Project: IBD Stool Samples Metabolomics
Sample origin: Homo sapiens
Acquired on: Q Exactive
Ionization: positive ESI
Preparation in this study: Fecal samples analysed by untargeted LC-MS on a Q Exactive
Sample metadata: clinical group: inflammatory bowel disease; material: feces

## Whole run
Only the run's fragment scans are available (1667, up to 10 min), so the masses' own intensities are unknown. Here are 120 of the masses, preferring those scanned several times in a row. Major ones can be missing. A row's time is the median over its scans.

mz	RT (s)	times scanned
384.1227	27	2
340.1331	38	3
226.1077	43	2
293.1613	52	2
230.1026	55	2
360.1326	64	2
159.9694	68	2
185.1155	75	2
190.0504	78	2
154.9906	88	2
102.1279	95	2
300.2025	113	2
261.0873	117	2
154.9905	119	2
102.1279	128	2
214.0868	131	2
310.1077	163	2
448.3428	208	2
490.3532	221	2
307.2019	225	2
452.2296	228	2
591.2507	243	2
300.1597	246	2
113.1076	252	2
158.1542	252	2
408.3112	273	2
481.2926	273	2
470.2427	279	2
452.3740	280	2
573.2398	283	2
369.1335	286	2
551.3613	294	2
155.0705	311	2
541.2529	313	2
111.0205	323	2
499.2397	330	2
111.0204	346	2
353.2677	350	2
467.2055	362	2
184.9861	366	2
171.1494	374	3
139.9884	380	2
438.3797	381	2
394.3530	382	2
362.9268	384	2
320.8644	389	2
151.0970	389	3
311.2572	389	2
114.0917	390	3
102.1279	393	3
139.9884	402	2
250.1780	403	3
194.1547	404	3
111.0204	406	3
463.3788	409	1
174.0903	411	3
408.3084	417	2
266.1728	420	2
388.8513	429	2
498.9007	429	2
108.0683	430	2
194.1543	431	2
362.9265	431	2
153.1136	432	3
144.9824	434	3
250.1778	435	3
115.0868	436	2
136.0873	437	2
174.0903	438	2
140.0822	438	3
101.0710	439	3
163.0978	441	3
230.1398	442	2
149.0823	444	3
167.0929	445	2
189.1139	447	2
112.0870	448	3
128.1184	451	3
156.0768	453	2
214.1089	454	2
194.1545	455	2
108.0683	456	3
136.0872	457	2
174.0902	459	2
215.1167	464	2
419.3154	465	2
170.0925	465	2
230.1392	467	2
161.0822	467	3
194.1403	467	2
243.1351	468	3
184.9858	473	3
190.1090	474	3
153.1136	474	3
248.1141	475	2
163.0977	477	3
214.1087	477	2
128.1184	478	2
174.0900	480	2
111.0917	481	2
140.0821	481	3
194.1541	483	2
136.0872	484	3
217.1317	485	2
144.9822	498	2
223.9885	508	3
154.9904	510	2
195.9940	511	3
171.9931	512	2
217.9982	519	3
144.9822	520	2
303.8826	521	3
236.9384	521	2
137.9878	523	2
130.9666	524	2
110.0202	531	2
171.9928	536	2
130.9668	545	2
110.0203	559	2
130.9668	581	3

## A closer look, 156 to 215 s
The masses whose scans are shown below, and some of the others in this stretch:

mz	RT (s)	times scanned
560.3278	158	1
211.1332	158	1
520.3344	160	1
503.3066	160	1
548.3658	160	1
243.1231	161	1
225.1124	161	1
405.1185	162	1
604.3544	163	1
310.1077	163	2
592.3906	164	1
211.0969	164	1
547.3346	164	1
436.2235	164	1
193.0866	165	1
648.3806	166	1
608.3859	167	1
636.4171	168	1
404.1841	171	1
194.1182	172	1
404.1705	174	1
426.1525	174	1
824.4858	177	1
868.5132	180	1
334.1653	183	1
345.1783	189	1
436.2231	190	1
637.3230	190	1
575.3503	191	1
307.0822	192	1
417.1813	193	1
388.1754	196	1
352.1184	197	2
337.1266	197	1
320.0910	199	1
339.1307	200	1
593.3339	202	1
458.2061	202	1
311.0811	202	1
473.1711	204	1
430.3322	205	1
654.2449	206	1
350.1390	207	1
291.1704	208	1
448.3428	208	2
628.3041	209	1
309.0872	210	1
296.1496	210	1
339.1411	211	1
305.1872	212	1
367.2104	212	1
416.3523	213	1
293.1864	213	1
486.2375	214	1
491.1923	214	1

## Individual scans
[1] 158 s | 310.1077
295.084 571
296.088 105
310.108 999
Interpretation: C18H16NO4+; most likely C18H15NO4 as [M+H]+. No structure assigned.
Peak assignments: 310.108 C18H16NO4+ precursor; 295.084 C17H13NO4+•

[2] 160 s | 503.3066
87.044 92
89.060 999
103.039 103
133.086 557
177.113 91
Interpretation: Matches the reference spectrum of undecaethylene glycol. Formula C22H46O12, ion [M+H]+, structure OCCOCCOCCOCCOCCOCCOCCOCCOCCOCCOCCO. Belongs to Organic oxygen compounds / Organooxygen compounds.
Peak assignments: 177.113 C8H17O4+; 133.086 C6H13O3+; 89.060 C4H9O2+; 87.044 C4H7O2+

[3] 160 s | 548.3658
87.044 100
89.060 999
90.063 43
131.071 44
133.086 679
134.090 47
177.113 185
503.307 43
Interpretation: C24H54NO12+; most likely C24H50O12 as [M+NH4]+. No structure assigned. Likely class: Organooxygen compounds.
Peak assignments: 503.307 C22H47O12+ (loss of C2H7N); 177.113 C8H17O4+; 133.086 C6H13O3+; 131.071 C6H11O3+; 89.060 C4H9O2+; 87.044 C4H7O2+
Ranked candidates for C24H50O12 [M+NH4]+: 0.13 CCOCCOCCOCCOCCOCCOCCOCCOCCOCCOCCOCCO (in silico); 0.87 none of these

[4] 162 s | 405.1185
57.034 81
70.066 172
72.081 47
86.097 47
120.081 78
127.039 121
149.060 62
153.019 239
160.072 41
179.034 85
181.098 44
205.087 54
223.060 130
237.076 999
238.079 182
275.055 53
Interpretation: By mass alone: 127.039 C6H7O3+, 120.081 C8H10N+, 70.066 C4H8N+, 57.034 C3H5O+. Commonly read as 70.066 (proline immonium), though other structures fit.

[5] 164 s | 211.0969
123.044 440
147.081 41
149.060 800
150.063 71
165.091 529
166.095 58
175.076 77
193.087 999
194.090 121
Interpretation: C11H15O4+; most likely C11H14O4 as [M+H]+. No structure assigned.
Peak assignments: 193.087 C11H13O3+ (loss of H2O); 175.076 C11H11O2+ (loss of 2 H2O); 165.091 C10H13O2+ (loss of CH2O2); 149.060 C9H9O2+ (loss of C2H6O2); 147.081 C10H11O+ (loss of CH2O2 + H2O); 123.044 C7H7O2+ (loss of C4H8O2)
Ranked candidates for C11H14O4 [M+H]+: 0.42 O=C(O)CCCCc1cc(O)cc(O)c1; 0.08 5-34DiHydroxyPhenylValeric acid, O=C(O)CCCCc1ccc(O)c(O)c1; 0.50 none of these

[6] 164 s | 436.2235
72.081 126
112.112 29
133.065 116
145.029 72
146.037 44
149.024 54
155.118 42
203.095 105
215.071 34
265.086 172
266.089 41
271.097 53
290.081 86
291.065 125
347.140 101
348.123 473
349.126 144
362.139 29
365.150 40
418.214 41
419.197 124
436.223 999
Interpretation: C25H30N3O4+; most likely C25H29N3O4 as [M+H]+. No structure assigned.
Peak assignments: 436.223 C25H30N3O4+ precursor; 419.197 C25H27N2O4+ (loss of NH3); 418.214 C25H28N3O3+ (loss of H2O); 365.150 C21H21N2O4+ (loss of C4H9N); 362.139 C22H20NO4+ (loss of C3H10N2); 348.123 C21H18NO4+ (loss of C4H12N2); 347.140 C21H19N2O3+ (loss of C4H11NO); 291.065 C18H11O4+; 290.081 C18H12NO3+; 271.097 C16H15O4+; 265.086 C17H13O3+; 215.071 C13H11O3+; 203.095 C12H13NO2+•; 155.118 C8H15N2O+; 149.024 C8H5O3+; 145.029 C9H5O2+; 133.065 C9H9O+; 112.112 C7H14N+; 72.081 C4H10N+
Ranked candidates for C25H29N3O4 [M+H]+: 0.28 Cadabicine, O=C1C=Cc2ccc(O)c(c2)Oc2ccc(cc2)C=CC(=O)NCCCNCCCCN1; 0.08 O=C1C=Cc2ccc(cc2)Oc2cc(ccc2O)C=CC(=O)NCCCNCCCCN1 (in silico); 0.64 none of these

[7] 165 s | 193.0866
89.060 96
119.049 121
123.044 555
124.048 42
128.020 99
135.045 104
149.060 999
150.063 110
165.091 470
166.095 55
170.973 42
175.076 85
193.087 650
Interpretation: Elutes with scan 5, and together they fit one molecule, C11H14O4, as [M+H]+ there and [M+H-H2O]+ here. That would make the ion C11H13O3+.
Peak assignments: 193.087 C11H13O3+ precursor; 175.076 C11H11O2+ (loss of H2O); 165.091 C10H13O2+ (loss of CO); 149.060 C9H9O2+ (loss of C2H4O); 135.045 C8H7O2+ (loss of C3H6O); 123.044 C7H7O2+ (loss of C4H6O); 119.049 C8H7O+ (loss of C3H6O2)

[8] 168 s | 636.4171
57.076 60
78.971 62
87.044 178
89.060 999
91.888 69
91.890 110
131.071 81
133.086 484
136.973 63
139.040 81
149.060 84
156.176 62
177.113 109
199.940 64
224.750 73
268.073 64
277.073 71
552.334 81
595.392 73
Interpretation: C28H62NO14+; most likely C28H58O14 as [M+NH4]+. No structure assigned. Likely class: Organooxygen compounds.
Peak assignments: 177.113 C8H17O4+; 156.176 C10H22N+; 149.060 C9H9O2+; 139.040 C7H7O3+; 133.086 C6H13O3+; 131.071 C6H11O3+; 89.060 C4H9O2+; 87.044 C4H7O2+
Ranked candidates for C28H58O14 [M+NH4]+: 0.19 CCOCCOCCOCCOCCOCCOCCOCCOCCOCCOCCOCCOCCOCCO; 0.13 OCCOCCOCCOCCOCCOCCOCCCCOCCOCCOCCOCCOCCOCCO (in silico); 0.68 none of these

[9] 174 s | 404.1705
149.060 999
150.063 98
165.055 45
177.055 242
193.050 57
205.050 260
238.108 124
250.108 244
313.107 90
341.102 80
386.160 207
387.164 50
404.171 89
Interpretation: Ion formula C21H26NO7+; adduct and structure open.
Peak assignments: 404.171 C21H26NO7+ precursor; 386.160 C21H24NO6+ (loss of H2O); 341.102 C19H17O6+; 313.107 C18H17O5+ (loss of C3H9NO2); 250.108 C13H16NO4+; 238.108 C12H16NO4+; 205.050 C11H9O4+; 193.050 C10H9O4+; 177.055 C10H9O3+; 165.055 C9H9O3+; 149.060 C9H9O2+

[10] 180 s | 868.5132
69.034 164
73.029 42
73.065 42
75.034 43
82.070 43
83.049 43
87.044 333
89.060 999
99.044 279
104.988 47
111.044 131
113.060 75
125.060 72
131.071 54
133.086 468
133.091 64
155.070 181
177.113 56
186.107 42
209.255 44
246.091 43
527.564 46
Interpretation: By mass alone: 155.070 C8H11O3+, 133.086 C6H13O3+, 131.071 C6H11O3+, 125.060 C7H9O2+, 113.060 C6H9O2+, 111.044 C6H7O2+, 99.044 C5H7O2+, 89.060 C4H9O2+, 87.044 C4H7O2+, 69.034 C4H5O+. Commonly read as 133.086 (polyethylene glycol unit), 89.060 (polyethylene glycol unit), though other structures fit.

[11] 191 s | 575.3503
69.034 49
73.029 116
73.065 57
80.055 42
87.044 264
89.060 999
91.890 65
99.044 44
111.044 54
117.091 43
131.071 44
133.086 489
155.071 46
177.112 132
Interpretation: By mass alone: 133.086 C6H13O3+, 111.044 C6H7O2+, 89.060 C4H9O2+, 87.044 C4H7O2+, 73.065 C4H9O+, 73.029 C3H5O2+. Commonly read as 133.086 (polyethylene glycol unit), 89.060 (polyethylene glycol unit), though other structures fit.

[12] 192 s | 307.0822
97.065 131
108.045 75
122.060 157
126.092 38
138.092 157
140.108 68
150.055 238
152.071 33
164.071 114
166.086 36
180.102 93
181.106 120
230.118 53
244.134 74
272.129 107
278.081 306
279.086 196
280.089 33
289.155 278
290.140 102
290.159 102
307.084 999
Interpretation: By mass alone: 152.071 C8H10NO2+, 126.092 C7H12NO+, 122.060 C7H8NO+, 108.045 C6H6NO+, 97.065 C6H9O+.

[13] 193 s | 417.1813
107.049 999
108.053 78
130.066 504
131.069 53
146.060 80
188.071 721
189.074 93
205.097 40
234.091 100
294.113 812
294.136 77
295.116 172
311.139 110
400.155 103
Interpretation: C25H25N2O4+; most likely C25H24N2O4 as [M+H]+. No structure assigned.
Peak assignments: 400.155 C25H22NO4+ (loss of NH3); 311.139 C18H19N2O3+; 294.113 C18H16NO3+; 234.091 C16H12NO+; 205.097 C11H13N2O2+; 188.071 C11H10NO2+; 146.060 C9H8NO+; 130.066 C9H8N+; 107.049 C7H7O+

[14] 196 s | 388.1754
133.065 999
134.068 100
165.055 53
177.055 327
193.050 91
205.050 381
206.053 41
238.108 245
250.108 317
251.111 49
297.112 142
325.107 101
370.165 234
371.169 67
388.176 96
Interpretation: Ion formula probably C21H26NO6+.
Peak assignments: 388.176 C21H26NO6+ precursor; 370.165 C21H24NO5+ (loss of H2O); 325.107 C19H17O5+; 297.112 C18H17O4+ (loss of C3H9NO2); 250.108 C13H16NO4+; 238.108 C12H16NO4+; 205.050 C11H9O4+; 193.050 C10H9O4+; 177.055 C10H9O3+; 165.055 C9H9O3+; 133.065 C9H9O+

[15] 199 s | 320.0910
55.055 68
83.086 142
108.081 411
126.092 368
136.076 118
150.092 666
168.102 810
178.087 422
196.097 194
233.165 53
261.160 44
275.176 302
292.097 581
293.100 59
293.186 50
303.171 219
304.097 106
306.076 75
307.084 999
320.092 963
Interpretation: Ion formula probably C19H14NO4+.

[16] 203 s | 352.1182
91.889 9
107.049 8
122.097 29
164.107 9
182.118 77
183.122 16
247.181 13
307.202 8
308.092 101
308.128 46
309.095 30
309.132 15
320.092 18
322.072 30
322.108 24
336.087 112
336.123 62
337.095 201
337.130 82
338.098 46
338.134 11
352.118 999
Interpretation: Ion formula C20H18NO5+; adduct and structure open.
Peak assignments: 352.118 C20H18NO5+ precursor; 337.095 C19H15NO5+•; 336.087 C19H14NO5+ (loss of CH4); 322.108 C19H16NO4+ (loss of CH2O); 322.072 C18H12NO5+ (loss of C2H6); 320.092 C19H14NO4+ (loss of CH4O); 308.128 C19H18NO3+ (loss of CO2); 308.092 C18H14NO4+ (loss of C2H4O); 122.097 C8H12N+; 107.049 C7H7O+

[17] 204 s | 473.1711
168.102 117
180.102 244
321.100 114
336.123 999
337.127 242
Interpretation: Ion formula probably C27H25N2O6+.
Peak assignments: 336.123 C20H18NO4+; 321.100 C19H15NO4+•; 180.102 C10H14NO2+; 168.102 C9H14NO2+

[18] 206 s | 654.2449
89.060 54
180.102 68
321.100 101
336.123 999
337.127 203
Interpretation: Ranked ion formulas (unconfirmed): C36H36N3O9+, score 0.16. By mass alone: 89.060 C4H9O2+.

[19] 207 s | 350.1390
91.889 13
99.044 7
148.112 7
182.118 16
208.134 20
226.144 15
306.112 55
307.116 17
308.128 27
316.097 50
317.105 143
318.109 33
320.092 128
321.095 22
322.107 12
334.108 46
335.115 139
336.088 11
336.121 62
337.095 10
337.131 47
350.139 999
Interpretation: Ion formula C21H20NO4+; adduct and structure open.
Peak assignments: 350.139 C21H20NO4+ precursor; 337.131 C20H19NO4+•; 335.115 C20H17NO4+•; 334.108 C20H16NO4+ (loss of CH4); 322.107 C19H16NO4+ (loss of C2H4); 320.092 C19H14NO4+ (loss of C2H6); 317.105 C20H15NO3+•; 316.097 C20H14NO3+; 308.128 C19H18NO3+ (loss of C2H2O); 306.112 C19H16NO3+ (loss of C2H4O); 148.112 C10H14N+; 99.044 C5H7O2+

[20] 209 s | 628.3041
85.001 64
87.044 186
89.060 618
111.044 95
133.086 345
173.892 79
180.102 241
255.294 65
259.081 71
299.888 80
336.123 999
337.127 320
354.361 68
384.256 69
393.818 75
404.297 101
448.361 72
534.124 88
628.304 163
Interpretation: By mass alone: 133.086 C6H13O3+, 111.044 C6H7O2+, 89.060 C4H9O2+, 87.044 C4H7O2+. Commonly read as 133.086 (polyethylene glycol unit), 89.060 (polyethylene glycol unit), though other structures fit.

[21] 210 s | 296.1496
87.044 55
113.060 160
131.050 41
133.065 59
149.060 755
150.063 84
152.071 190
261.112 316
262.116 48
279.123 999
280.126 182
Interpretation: C15H22NO5+; most likely C15H18O5 as [M+NH4]+. No structure assigned.
Peak assignments: 279.123 C15H19O5+ (loss of NH3); 261.112 C15H17O4+ (loss of H2O + NH3); 152.071 C8H10NO2+; 149.060 C9H9O2+; 133.065 C9H9O+; 131.050 C9H7O+; 113.060 C6H9O2+; 87.044 C4H7O2+
Ranked candidates for C15H18O5 [M+NH4]+: 0.12 CC(CC(=O)CC(C)c1ccc(C(=O)O)cc1)C(=O)O (in silico); 0.88 none of these

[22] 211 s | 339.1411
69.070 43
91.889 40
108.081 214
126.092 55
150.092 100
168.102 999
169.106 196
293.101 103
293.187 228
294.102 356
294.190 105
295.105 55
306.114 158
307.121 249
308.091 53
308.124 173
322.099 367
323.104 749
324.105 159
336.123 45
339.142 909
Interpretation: By mass alone: 126.092 C7H12NO+, 108.081 C7H10N+.

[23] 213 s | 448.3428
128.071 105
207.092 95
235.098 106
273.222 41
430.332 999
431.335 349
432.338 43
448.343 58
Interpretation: Ion formula C27H46NO4+; adduct and structure open. Likely class: Steroids and steroid derivatives.
Peak assignments: 448.343 C27H46NO4+ precursor; 430.332 C27H44NO3+ (loss of H2O); 273.222 C19H29O+; 128.071 C6H10NO2+

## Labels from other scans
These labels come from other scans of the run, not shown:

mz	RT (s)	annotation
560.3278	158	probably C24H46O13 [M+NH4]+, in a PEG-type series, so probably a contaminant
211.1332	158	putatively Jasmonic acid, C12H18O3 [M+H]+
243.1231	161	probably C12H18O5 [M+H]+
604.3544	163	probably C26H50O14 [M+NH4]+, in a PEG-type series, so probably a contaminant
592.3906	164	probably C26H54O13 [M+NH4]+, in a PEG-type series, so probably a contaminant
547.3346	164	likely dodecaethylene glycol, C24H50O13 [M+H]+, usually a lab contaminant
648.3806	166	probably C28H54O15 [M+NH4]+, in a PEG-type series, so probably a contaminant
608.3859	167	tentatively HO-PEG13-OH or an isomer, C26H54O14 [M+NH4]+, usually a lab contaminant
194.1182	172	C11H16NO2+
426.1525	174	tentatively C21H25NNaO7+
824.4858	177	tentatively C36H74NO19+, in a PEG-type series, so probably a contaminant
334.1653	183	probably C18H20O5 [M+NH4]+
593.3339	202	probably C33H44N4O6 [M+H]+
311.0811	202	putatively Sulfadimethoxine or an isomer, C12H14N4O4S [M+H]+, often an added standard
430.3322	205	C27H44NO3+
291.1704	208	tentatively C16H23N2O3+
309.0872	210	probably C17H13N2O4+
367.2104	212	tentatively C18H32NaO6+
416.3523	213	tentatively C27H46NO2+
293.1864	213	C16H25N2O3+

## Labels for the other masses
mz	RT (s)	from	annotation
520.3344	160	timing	probably [M+NH4]+ of the molecule that gives 503.3066 (putatively undecaethylene glycol), usually a lab contaminant
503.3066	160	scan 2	putatively undecaethylene glycol, C22H46O12 [M+H]+, usually a lab contaminant
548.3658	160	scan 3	probably C24H50O12 [M+NH4]+, in a PEG-type series, so probably a contaminant
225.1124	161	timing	probably [M+H-H2O]+ of the molecule that gives 243.1231 (C12H18O5)
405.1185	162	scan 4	unassigned
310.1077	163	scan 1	probably C18H15NO4 [M+H]+
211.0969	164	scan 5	probably C11H14O4 [M+H]+
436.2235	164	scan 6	probably C25H29N3O4 [M+H]+
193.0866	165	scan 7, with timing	probably [M+H-H2O]+ of the molecule that gives 211.0969 (C11H14O4)
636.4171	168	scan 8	probably C28H58O14 [M+NH4]+, in a PEG-type series, so probably a contaminant
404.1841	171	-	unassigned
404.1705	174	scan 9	C21H26NO7+
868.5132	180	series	likely an ethoxylated polymer, one of a series 44.026 Da apart in neutral mass
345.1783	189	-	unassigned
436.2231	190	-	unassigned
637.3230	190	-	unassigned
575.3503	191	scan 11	unassigned
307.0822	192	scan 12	unassigned
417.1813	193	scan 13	probably C25H24N2O4 [M+H]+
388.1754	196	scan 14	tentatively C21H26NO6+
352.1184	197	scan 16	C20H18NO5+
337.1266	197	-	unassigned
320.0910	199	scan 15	tentatively C19H14NO4+
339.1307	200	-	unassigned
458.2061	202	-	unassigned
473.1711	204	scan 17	tentatively C27H25N2O6+
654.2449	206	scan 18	unassigned
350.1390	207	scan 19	C21H20NO4+
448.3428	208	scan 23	C27H46NO4+
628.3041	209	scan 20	unassigned
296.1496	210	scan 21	probably C15H18O5 [M+NH4]+
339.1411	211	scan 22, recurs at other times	unassigned (perhaps background, or a peak's tail)
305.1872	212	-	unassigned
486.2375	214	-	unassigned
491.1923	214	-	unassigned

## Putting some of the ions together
- At 160 s, 2 masses probably come from one molecule, putatively undecaethylene glycol (C22H46O12), usually a lab contaminant: 503.3066 [M+H]+ and 520.3344 [M+NH4]+.
- At 161 s, 2 masses probably come from one molecule, C12H18O5: 243.1231 [M+H]+ and 225.1124 [M+H-H2O]+.
- At 164 s, 2 masses probably come from one molecule, C11H14O4: 211.0969 [M+H]+ and 193.0866 [M+H-H2O]+.